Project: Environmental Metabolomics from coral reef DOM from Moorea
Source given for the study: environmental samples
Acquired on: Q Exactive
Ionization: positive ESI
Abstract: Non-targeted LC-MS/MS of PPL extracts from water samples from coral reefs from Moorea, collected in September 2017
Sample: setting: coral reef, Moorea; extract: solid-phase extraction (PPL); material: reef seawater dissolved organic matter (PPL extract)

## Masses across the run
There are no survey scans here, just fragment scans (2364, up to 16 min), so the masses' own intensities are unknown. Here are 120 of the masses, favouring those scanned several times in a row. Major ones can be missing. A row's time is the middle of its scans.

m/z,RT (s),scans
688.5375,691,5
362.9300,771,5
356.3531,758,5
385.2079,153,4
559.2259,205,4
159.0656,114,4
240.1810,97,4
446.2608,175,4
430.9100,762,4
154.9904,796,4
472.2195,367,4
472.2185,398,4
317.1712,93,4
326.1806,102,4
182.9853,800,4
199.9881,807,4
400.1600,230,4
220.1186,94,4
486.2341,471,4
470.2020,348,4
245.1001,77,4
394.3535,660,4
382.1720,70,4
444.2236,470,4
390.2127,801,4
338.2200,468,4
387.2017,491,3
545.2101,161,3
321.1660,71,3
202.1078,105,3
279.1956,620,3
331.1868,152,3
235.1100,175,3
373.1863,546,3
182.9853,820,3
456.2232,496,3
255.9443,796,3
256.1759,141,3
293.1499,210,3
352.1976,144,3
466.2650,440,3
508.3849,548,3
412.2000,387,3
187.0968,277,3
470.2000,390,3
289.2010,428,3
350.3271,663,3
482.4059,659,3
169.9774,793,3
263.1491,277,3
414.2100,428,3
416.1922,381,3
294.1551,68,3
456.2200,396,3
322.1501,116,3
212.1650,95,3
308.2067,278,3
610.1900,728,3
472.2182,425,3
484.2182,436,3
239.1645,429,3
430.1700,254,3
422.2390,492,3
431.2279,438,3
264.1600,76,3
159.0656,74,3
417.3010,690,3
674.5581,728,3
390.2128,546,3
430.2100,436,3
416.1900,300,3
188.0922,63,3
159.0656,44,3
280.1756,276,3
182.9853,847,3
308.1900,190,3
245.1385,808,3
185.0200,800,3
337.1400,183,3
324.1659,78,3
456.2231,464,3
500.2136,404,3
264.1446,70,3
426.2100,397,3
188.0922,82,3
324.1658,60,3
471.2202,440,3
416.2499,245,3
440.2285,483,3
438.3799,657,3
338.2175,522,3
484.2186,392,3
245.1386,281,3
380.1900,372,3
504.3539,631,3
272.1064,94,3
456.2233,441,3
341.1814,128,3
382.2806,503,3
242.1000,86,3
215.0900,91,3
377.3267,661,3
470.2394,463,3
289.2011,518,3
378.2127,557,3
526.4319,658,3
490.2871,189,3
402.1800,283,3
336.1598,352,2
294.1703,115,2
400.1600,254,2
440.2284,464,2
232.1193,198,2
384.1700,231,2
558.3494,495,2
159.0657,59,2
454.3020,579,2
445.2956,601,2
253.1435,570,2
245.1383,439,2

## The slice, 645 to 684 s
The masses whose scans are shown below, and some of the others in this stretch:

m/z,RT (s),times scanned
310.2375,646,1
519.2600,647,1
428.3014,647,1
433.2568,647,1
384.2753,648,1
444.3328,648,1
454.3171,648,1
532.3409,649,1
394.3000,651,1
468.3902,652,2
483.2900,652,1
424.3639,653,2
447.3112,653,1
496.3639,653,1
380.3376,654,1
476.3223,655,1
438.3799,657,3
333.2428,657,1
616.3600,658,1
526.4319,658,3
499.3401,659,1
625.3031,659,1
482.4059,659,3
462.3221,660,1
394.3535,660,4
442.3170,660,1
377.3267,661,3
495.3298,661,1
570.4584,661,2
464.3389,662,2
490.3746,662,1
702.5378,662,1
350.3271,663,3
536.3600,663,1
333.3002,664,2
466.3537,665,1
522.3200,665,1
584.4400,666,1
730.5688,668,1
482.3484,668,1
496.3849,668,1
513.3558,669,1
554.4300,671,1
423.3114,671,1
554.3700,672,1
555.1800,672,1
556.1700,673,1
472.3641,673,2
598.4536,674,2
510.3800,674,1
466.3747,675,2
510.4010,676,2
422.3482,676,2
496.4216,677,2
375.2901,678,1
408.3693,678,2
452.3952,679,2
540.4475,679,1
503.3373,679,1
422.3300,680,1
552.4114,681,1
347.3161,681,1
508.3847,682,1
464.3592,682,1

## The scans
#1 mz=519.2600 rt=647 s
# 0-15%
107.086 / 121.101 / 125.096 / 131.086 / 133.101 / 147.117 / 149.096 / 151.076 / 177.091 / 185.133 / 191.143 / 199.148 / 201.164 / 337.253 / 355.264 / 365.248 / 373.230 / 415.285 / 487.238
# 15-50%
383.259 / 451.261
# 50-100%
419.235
Best ion formula, uncertain: C28H39O9+. Much of the strong signal is not assigned to this ion.

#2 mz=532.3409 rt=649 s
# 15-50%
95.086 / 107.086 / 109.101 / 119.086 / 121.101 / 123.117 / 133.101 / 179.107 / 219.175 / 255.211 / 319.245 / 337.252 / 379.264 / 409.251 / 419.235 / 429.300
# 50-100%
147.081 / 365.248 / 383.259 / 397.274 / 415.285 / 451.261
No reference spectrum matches. Tentative formulas, best first: C27H51NO7P+ 0.81. The first would be C27H50NO7P as [M+H]+. Assuming C27H51NO7P+: peaks explained: 451.261 C25H40O5P+, 429.300 C27H41O4+, 419.235 C24H36O4P+, 415.285 C26H39O4+, 397.274 C26H37O3+, 383.259 C25H35O3+, 379.264 C26H35O2+, 365.248 C25H33O2+, 337.252 C24H33O+, 255.211 C19H27+, 219.175 C15H23O+, 179.107 C11H15O2+, 147.081 C10H11O+, 133.101 C10H13+, 123.117 C9H15+, 121.101 C9H13+, 119.086 C9H11+, 109.101 C8H13+, 107.086 C8H11+, 95.086 C7H11+.

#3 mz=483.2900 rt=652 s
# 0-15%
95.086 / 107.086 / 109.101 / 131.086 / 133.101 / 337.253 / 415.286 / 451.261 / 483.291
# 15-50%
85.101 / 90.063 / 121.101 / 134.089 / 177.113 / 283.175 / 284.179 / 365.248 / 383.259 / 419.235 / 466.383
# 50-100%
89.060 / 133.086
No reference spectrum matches. No confident formula. Low-mass fragments fit 133.101 C10H13+, 133.086 C6H13O3+, 131.086 C10H11+, 121.101 C9H13+, 109.101 C8H13+, 107.086 C8H11+, 95.086 C7H11+, 89.060 C4H9O2+, 85.101 C6H13+. Often a marker: 133.086 (polyethylene glycol unit), 89.060 (polyethylene glycol unit); isomers are possible.

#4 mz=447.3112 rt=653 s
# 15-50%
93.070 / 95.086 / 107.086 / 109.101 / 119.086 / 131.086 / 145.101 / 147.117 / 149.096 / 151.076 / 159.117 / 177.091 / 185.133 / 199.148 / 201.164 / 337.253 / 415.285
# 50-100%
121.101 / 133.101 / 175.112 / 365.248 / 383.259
Ion formula C27H43O5+; adduct and structure open. Likely class: Prenol lipids.
Fragment ions:
415.285: C26H39O4+
383.259: C25H35O3+
365.248: C25H33O2+
337.253: C24H33O+
201.164: C15H21+
199.148: C15H19+
185.133: C14H17+
177.091: C11H13O2+
175.112: C12H15O+
159.117: C12H15+
151.076: C9H11O2+
149.096: C10H13O+
147.117: C11H15+
145.101: C11H13+
133.101: C10H13+
131.086: C10H11+
121.101: C9H13+
119.086: C9H11+
109.101: C8H13+
107.086: C8H11+
95.086: C7H11+
93.070: C7H9+

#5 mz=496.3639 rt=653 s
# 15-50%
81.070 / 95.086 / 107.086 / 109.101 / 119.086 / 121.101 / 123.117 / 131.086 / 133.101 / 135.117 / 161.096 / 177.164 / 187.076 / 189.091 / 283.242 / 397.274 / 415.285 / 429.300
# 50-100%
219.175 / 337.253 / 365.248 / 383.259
Ion C28H50NO6+, likely [M+NH4]+ of C28H46O6; structure open.
Fragment ions:
429.300: C27H41O4+
415.285: C26H39O4+
397.274: C26H37O3+
383.259: C25H35O3+
365.248: C25H33O2+
219.175: C15H23O+
189.091: C12H13O2+
187.076: C12H11O2+
177.164: C13H21+
161.096: C11H13O+
135.117: C10H15+
133.101: C10H13+
131.086: C10H11+
123.117: C9H15+
121.101: C9H13+
119.086: C9H11+
109.101: C8H13+
107.086: C8H11+
95.086: C7H11+
81.070: C6H9+

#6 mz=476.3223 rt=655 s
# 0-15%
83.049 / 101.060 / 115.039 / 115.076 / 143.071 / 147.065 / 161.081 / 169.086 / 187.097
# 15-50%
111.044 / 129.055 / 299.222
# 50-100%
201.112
Ion formula C24H46NO8+; adduct and structure open.
Fragment ions:
299.222: C17H31O4+
201.112: C10H17O4+
187.097: C9H15O4+
169.086: C9H13O3+
147.065: C6H11O4+
143.071: C7H11O3+
129.055: C6H9O3+
115.076: C6H11O2+
111.044: C6H7O2+
101.060: C5H9O2+
83.049: C5H7O+

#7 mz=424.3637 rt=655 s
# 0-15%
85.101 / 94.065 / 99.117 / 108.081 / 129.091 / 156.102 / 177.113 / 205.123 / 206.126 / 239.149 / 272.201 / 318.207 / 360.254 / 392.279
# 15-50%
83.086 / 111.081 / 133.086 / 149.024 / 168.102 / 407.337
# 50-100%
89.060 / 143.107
Ion formula C22H50NO6+; adduct and structure open. Likely class: Organooxygen compounds.
Fragment ions:
407.337: C22H47O6+
239.149: C10H23O6+
168.102: C9H14NO2+
156.102: C8H14NO2+
143.107: C8H15O2+
129.091: C7H13O2+
111.081: C7H11O+
99.117: C7H15+
85.101: C6H13+
83.086: C6H11+

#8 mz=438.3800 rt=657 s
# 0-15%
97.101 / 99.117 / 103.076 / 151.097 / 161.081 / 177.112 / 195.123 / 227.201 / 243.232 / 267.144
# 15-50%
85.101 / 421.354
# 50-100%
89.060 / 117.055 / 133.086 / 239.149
Ion C23H52NO6+, likely [M+NH4]+ of C23H48O6; structure open.
Fragment ions:
421.354: C23H49O6+
239.149: C10H23O6+
195.123: C8H19O5+
161.081: C7H13O4+
151.097: C6H15O4+
117.055: C5H9O3+
103.076: C5H11O2+
85.101: C6H13+

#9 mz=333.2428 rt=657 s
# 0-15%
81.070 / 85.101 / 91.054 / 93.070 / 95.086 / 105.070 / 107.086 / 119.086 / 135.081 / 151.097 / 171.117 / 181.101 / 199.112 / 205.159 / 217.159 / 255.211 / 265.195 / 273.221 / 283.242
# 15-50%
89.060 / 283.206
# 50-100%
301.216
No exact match. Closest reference: Prostaglandin A1, CCCCCC(O)C=CC1C=CC(=O)C1CCCCCCC(=O)O ([M+H-H2O]+ 319.2268), shifted by +14.0157 (+CH2). Ion formula C21H33O3+. The formula is firmer than the structure.
Fragment ions:
301.216: C20H29O2+
283.206: C20H27O+
273.221: C19H29O+
255.211: C19H27+
217.159: C15H21O+
205.159: C14H21O+
171.117: C13H15+
135.081: C9H11O+
119.086: C9H11+
107.086: C8H11+
105.070: C8H9+
95.086: C7H11+
93.070: C7H9+
91.054: C7H7+
81.070: C6H9+

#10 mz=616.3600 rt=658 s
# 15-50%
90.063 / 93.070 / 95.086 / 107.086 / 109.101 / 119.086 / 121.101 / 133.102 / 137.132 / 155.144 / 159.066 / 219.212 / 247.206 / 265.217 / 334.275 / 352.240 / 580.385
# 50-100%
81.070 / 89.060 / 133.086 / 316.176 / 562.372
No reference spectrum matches. Tentative formulas, best first: C33H50N3O8+ 0.67. The first would be C33H49N3O8 as [M+H]+. Assuming C33H50N3O8+: assigned product ions: 334.275 C21H36NO2+, 316.176 C15H26NO6+, 265.217 C17H29O2+, 247.206 C17H27O+, 219.212 C16H27+, 159.066 C7H11O4+, 155.144 C10H19O+, 137.132 C10H17+, 133.102 C10H13+, 121.101 C9H13+, 119.086 C9H11+, 109.101 C8H13+, 107.086 C8H11+, 95.086 C7H11+, 93.070 C7H9+, 81.070 C6H9+.

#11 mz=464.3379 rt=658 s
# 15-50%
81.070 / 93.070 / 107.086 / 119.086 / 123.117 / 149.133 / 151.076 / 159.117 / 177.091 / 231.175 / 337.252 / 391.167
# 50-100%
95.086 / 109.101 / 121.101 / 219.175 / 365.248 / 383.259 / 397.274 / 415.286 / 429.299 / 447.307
Ion C27H46NO5+, likely [M+NH4]+ of C27H42O5; structure open.
Fragment ions:
415.286: C26H39O4+
397.274: C26H37O3+
383.259: C25H35O3+
365.248: C25H33O2+
231.175: C16H23O+
219.175: C15H23O+
177.091: C11H13O2+
159.117: C12H15+
151.076: C9H11O2+
149.133: C11H17+
123.117: C9H15+
121.101: C9H13+
119.086: C9H11+
109.101: C8H13+
107.086: C8H11+
95.086: C7H11+
93.070: C7H9+
81.070: C6H9+

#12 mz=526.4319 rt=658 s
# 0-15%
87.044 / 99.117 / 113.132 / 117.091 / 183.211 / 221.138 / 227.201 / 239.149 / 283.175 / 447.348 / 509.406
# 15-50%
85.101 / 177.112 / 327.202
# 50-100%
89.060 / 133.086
Ion C27H60NO8+, likely [M+NH4]+ of C27H56O8; structure open. Likely class: Organooxygen compounds.
Fragment ions:
509.406: C27H57O8+
327.202: C14H31O8+
227.201: C14H27O2+
183.211: C13H27+
117.091: C6H13O2+
99.117: C7H15+
85.101: C6H13+
Ranked candidates for C27H56O8 [M+NH4]+:
CCCCCCCCCCCCCOCCOCCOCCOCCOCCOCCOCCO, p=19%
CCCCCCCCCCCC(C)OCCOCCOCCOCCOCCOCCOCCO (in silico), p=10%
not listed, p=71%

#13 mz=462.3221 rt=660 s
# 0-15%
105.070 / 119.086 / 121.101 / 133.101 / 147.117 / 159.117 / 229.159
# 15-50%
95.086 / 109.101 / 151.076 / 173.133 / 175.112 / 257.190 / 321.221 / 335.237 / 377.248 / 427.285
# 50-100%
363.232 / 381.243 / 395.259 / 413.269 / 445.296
Ion formula C27H44NO5+; adduct and structure open.
Fragment ions:
445.296: C27H41O5+
427.285: C27H39O4+
413.269: C26H37O4+
395.259: C26H35O3+
381.243: C25H33O3+
377.248: C26H33O2+
363.232: C25H31O2+
335.237: C24H31O+
257.190: C18H25O+
229.159: C16H21O+
175.112: C12H15O+
173.133: C13H17+
159.117: C12H15+
151.076: C9H11O2+
147.117: C11H15+
133.101: C10H13+
121.101: C9H13+
119.086: C9H11+
109.101: C8H13+
105.070: C8H9+
95.086: C7H11+

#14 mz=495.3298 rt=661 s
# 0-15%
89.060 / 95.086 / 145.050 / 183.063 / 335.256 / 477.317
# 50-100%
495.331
Ion C26H48NaO7+, likely [M+Na]+ of C26H48O7; structure open.
Fragment ions:
495.331: C26H48NaO7+ (precursor)
335.256: C19H36NaO3+
183.063: C7H12NaO4+
145.050: C6H9O4+
95.086: C7H11+

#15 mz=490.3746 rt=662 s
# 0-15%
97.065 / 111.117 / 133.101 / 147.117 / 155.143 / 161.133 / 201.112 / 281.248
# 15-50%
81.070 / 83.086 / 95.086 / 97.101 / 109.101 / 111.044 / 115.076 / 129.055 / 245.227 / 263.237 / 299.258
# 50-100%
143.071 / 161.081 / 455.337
Elutes with scan 14, and together they fit one molecule, C26H48O7, as [M+Na]+ there and [M+NH4]+ here. [M+NH4]+ of C26H48O7; a weak lead is CCCCCCCCC(O)C(CCCCCCCC(=O)OCC)OC(=O)CCCCC(=O)O or something close to it.
Fragment ions:
455.337: C26H47O6+
299.258: C18H35O3+
281.248: C18H33O2+
263.237: C18H31O+
245.227: C18H29+
201.112: C10H17O4+
161.133: C12H17+
161.081: C7H13O4+
155.143: C10H19O+
147.117: C11H15+
143.071: C7H11O3+
133.101: C10H13+
129.055: C6H9O3+
115.076: C6H11O2+
111.117: C8H15+
111.044: C6H7O2+
109.101: C8H13+
97.101: C7H13+
97.065: C6H9O+
95.086: C7H11+
83.086: C6H11+
81.070: C6H9+

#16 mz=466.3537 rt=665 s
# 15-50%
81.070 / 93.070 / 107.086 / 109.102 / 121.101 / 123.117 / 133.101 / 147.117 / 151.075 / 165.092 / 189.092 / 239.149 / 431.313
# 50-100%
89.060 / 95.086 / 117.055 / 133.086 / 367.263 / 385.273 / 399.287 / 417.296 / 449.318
Ion C27H48NO5+, likely [M+NH4]+ of C27H44O5; structure open.
Fragment ions:
385.273: C25H37O3+
367.263: C25H35O2+
189.092: C12H13O2+
165.092: C10H13O2+
151.075: C9H11O2+
147.117: C11H15+
133.101: C10H13+
123.117: C9H15+
121.101: C9H13+
117.055: C5H9O3+
109.102: C8H13+
107.086: C8H11+
95.086: C7H11+
93.070: C7H9+
81.070: C6H9+

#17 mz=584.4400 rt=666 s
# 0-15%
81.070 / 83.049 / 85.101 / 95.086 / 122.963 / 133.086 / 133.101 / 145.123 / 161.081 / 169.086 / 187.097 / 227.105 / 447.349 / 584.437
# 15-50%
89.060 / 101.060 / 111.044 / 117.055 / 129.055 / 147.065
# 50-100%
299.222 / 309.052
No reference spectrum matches. No confident formula. Low-mass fragments fit 147.065 C6H11O4+, 145.123 C8H17O2+, 133.086 C6H13O3+, 129.055 C6H9O3+, 117.055 C5H9O3+, 111.044 C6H7O2+, 101.060 C5H9O2+, 89.060 C4H9O2+, 85.101 C6H13+, 83.049 C5H7O+. Often a marker: 89.060 (polyethylene glycol unit); isomers are possible.

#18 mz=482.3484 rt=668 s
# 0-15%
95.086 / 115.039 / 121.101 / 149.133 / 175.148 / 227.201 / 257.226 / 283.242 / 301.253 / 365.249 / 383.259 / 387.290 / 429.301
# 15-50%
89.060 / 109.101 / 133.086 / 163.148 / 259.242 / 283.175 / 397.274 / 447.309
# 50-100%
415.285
Ion C27H48NO6+, likely [M+NH4]+ of C27H44O6; structure open.
Fragment ions:
429.301: C27H41O4+
415.285: C26H39O4+
397.274: C26H37O3+
387.290: C25H39O3+
383.259: C25H35O3+
365.249: C25H33O2+
301.253: C21H33O+
259.242: C19H31+
257.226: C19H29+
227.201: C14H27O2+
175.148: C13H19+
163.148: C12H19+
149.133: C11H17+
121.101: C9H13+
115.039: C5H7O3+
109.101: C8H13+
95.086: C7H11+

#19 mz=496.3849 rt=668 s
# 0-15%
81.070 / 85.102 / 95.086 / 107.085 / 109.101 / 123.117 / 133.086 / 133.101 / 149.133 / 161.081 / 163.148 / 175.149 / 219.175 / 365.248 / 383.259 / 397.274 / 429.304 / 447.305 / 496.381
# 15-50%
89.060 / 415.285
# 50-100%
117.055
Ion C25H54NO8+, likely [M+NH4]+ of C25H50O8; structure open.
Fragment ions:
496.381: C25H54NO8+ (precursor)
219.175: C15H23O+
175.149: C13H19+
163.148: C12H19+
161.081: C7H13O4+
149.133: C11H17+
133.101: C10H13+
133.086: C6H13O3+
123.117: C9H15+
117.055: C5H9O3+
109.101: C8H13+
107.085: C8H11+
95.086: C7H11+
89.060: C4H9O2+
85.102: C6H13+
81.070: C6H9+
Ranked candidates for C25H50O8 [M+NH4]+:
CCCCCCCCCCCCOCCOCCOCCOCCOCCOCC(=O)OC, p=27%
not listed, p=73%

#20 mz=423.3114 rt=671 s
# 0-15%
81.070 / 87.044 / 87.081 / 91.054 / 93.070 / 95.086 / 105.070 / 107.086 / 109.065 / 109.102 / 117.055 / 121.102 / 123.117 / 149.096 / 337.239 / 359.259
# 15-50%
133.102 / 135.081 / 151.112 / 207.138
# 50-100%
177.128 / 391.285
Ion formula C25H43O5+; adduct and structure open.
Fragment ions:
391.285: C24H39O4+
359.259: C23H35O3+
207.138: C13H19O2+
177.128: C12H17O+
151.112: C10H15O+
149.096: C10H13O+
135.081: C9H11O+
133.102: C10H13+
123.117: C9H15+
121.102: C9H13+
117.055: C5H9O3+
109.102: C8H13+
109.065: C7H9O+
107.086: C8H11+
105.070: C8H9+
95.086: C7H11+
93.070: C7H9+
91.054: C7H7+
87.081: C5H11O+
87.044: C4H7O2+
81.070: C6H9+

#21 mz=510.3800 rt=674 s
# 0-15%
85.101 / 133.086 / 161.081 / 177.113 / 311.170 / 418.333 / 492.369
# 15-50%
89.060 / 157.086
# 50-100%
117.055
Ion formula C29H52NO6+; adduct and structure open. This ion alone may not settle the call.
Fragment ions:
492.369: C29H50NO5+
161.081: C7H13O4+
157.086: C8H13O3+
117.055: C5H9O3+
85.101: C6H13+

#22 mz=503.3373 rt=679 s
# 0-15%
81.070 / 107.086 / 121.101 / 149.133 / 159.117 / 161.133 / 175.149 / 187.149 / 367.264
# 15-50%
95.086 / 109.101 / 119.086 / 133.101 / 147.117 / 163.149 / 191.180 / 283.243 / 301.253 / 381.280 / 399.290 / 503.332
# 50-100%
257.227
Ion formula C30H47O6+; adduct and structure open.
Fragment ions:
503.332: C30H47O6+ (precursor)
399.290: C26H39O3+
381.280: C26H37O2+
367.264: C25H35O2+
301.253: C21H33O+
283.243: C21H31+
257.227: C19H29+
191.180: C14H23+
187.149: C14H19+
175.149: C13H19+
163.149: C12H19+
161.133: C12H17+
159.117: C12H15+
149.133: C11H17+
147.117: C11H15+
133.101: C10H13+
121.101: C9H13+
119.086: C9H11+
109.101: C8H13+
107.086: C8H11+
95.086: C7H11+
81.070: C6H9+

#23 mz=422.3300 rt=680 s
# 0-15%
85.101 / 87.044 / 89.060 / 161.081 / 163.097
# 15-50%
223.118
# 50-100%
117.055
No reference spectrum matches. Tentative formulas, best first: C22H48NO4S+ 0.20. Low-mass fragments fit 163.097 C7H15O4+, 117.055 C5H9O3+, 89.060 C4H9O2+, 87.044 C4H7O2+, 85.101 C6H13+.

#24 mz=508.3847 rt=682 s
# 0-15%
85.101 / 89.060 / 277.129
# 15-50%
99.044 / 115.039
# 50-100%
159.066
Ion C26H54NO8+, likely [M+NH4]+ of C26H50O8; structure open.
Fragment ions:
277.129: C12H21O7+
159.066: C7H11O4+
115.039: C5H7O3+
99.044: C5H7O2+
89.060: C4H9O2+
Ranked candidates for C26H50O8 [M+NH4]+:
CCCCCCCCCCCCCOCCOCCOCCOCCOC(=O)CCC(=O)OC (in silico), p=19%
not listed, p=81%

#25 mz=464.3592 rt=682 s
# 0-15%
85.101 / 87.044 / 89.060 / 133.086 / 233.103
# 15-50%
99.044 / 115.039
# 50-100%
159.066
Ion C24H50NO7+, likely [M+NH4]+ of C24H46O7; structure open.
Fragment ions:
233.103: C10H17O6+
159.066: C7H11O4+
115.039: C5H7O3+
99.044: C5H7O2+
87.044: C4H7O2+
85.101: C6H13+

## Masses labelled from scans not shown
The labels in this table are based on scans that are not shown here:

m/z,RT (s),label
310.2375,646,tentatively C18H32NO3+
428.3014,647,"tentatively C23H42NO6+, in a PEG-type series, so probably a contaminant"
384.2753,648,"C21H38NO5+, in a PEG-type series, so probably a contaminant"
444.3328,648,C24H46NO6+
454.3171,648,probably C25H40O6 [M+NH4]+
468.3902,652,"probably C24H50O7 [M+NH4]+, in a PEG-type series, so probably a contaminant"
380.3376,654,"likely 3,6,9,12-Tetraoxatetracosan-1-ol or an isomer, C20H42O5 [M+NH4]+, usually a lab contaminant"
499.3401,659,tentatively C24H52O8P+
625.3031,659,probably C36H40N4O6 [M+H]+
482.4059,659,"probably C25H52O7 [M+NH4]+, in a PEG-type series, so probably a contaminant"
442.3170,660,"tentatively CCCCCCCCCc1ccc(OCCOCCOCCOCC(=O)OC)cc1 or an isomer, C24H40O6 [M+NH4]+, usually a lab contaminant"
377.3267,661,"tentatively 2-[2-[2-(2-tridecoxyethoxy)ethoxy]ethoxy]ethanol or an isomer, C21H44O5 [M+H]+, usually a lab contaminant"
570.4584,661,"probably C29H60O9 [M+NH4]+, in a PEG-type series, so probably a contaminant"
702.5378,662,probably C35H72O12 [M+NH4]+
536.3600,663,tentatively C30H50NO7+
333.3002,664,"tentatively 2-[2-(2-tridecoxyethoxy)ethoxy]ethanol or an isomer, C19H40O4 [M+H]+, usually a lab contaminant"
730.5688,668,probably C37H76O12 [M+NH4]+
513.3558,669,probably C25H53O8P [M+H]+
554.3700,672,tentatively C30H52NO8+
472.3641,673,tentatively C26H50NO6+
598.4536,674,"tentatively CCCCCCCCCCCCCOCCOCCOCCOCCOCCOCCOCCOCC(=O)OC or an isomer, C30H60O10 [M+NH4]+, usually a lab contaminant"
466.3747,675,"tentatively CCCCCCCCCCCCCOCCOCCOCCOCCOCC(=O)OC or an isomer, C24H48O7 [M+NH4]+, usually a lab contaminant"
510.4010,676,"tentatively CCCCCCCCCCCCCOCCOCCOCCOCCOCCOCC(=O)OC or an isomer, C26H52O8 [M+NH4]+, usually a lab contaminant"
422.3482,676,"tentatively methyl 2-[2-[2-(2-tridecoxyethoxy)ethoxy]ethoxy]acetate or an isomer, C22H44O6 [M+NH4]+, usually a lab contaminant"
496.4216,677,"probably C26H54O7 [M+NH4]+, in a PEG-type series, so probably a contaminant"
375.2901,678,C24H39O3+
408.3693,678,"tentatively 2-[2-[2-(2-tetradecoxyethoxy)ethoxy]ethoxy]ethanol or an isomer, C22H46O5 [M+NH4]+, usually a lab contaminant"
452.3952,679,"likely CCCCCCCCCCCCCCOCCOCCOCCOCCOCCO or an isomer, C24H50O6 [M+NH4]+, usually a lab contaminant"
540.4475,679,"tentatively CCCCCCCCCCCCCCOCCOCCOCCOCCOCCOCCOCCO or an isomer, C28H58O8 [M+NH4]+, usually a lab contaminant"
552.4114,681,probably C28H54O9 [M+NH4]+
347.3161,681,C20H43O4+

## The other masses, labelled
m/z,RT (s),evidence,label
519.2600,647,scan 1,tentatively C28H39O9+ (the spectrum may be mixed)
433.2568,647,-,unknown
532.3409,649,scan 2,unknown
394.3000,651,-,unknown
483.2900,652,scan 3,unknown
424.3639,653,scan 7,"C22H50NO6+, in a PEG-type series, so probably a contaminant"
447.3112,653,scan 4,C27H43O5+
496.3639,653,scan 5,probably C28H46O6 [M+NH4]+
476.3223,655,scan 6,C24H46NO8+
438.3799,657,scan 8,"probably C23H48O6 [M+NH4]+, in a PEG-type series, so probably a contaminant"
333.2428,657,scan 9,C21H33O3+
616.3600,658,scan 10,unknown
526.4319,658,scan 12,"probably C27H56O8 [M+NH4]+, in a PEG-type series, so probably a contaminant"
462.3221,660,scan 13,C27H44NO5+
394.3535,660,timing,"probably [M+NH4]+ of the molecule that gives 377.3267 (C21H44O5), usually a lab contaminant"
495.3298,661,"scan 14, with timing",probably [M+Na]+ of the molecule that gives 490.3746 (C26H48O7)
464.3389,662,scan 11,probably C27H42O5 [M+NH4]+
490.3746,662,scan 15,"tentatively CCCCCCCCC(O)C(CCCCCCCC(=O)OCC)OC(=O)CCCCC(=O)O or an isomer, C26H48O7 [M+NH4]+"
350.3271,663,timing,"probably [M+NH4]+ of the molecule that gives 333.3002 (tentatively 2-[2-(2-tridecoxyethoxy)ethoxy]ethanol or an isomer), usually a lab contaminant"
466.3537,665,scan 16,probably C27H44O5 [M+NH4]+
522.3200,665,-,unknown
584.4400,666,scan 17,unknown
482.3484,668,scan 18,probably C27H44O6 [M+NH4]+
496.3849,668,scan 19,probably C25H50O8 [M+NH4]+
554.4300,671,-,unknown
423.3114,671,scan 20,C25H43O5+
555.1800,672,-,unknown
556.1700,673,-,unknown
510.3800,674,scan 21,probably C29H52NO6+
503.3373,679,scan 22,C30H47O6+
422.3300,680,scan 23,unknown
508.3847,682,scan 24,probably C26H50O8 [M+NH4]+
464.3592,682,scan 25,probably C24H46O7 [M+NH4]+

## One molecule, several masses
- At 661 s, 2 masses probably come from one molecule, tentatively 2-[2-[2-(2-tridecoxyethoxy)ethoxy]ethoxy]ethanol or an isomer (C21H44O5), usually a lab contaminant: 377.3267 [M+H]+ and 394.3535 [M+NH4]+.
- At 662 s, 2 masses probably come from one molecule, tentatively CCCCCCCCC(O)C(CCCCCCCC(=O)OCC)OC(=O)CCCCC(=O)O or an isomer (C26H48O7): 490.3746 [M+NH4]+ and 495.3298 [M+Na]+.
- At 664 s, 2 masses probably come from one molecule, tentatively 2-[2-(2-tridecoxyethoxy)ethoxy]ethanol or an isomer (C19H40O4), usually a lab contaminant: 333.3002 [M+H]+ and 350.3271 [M+NH4]+.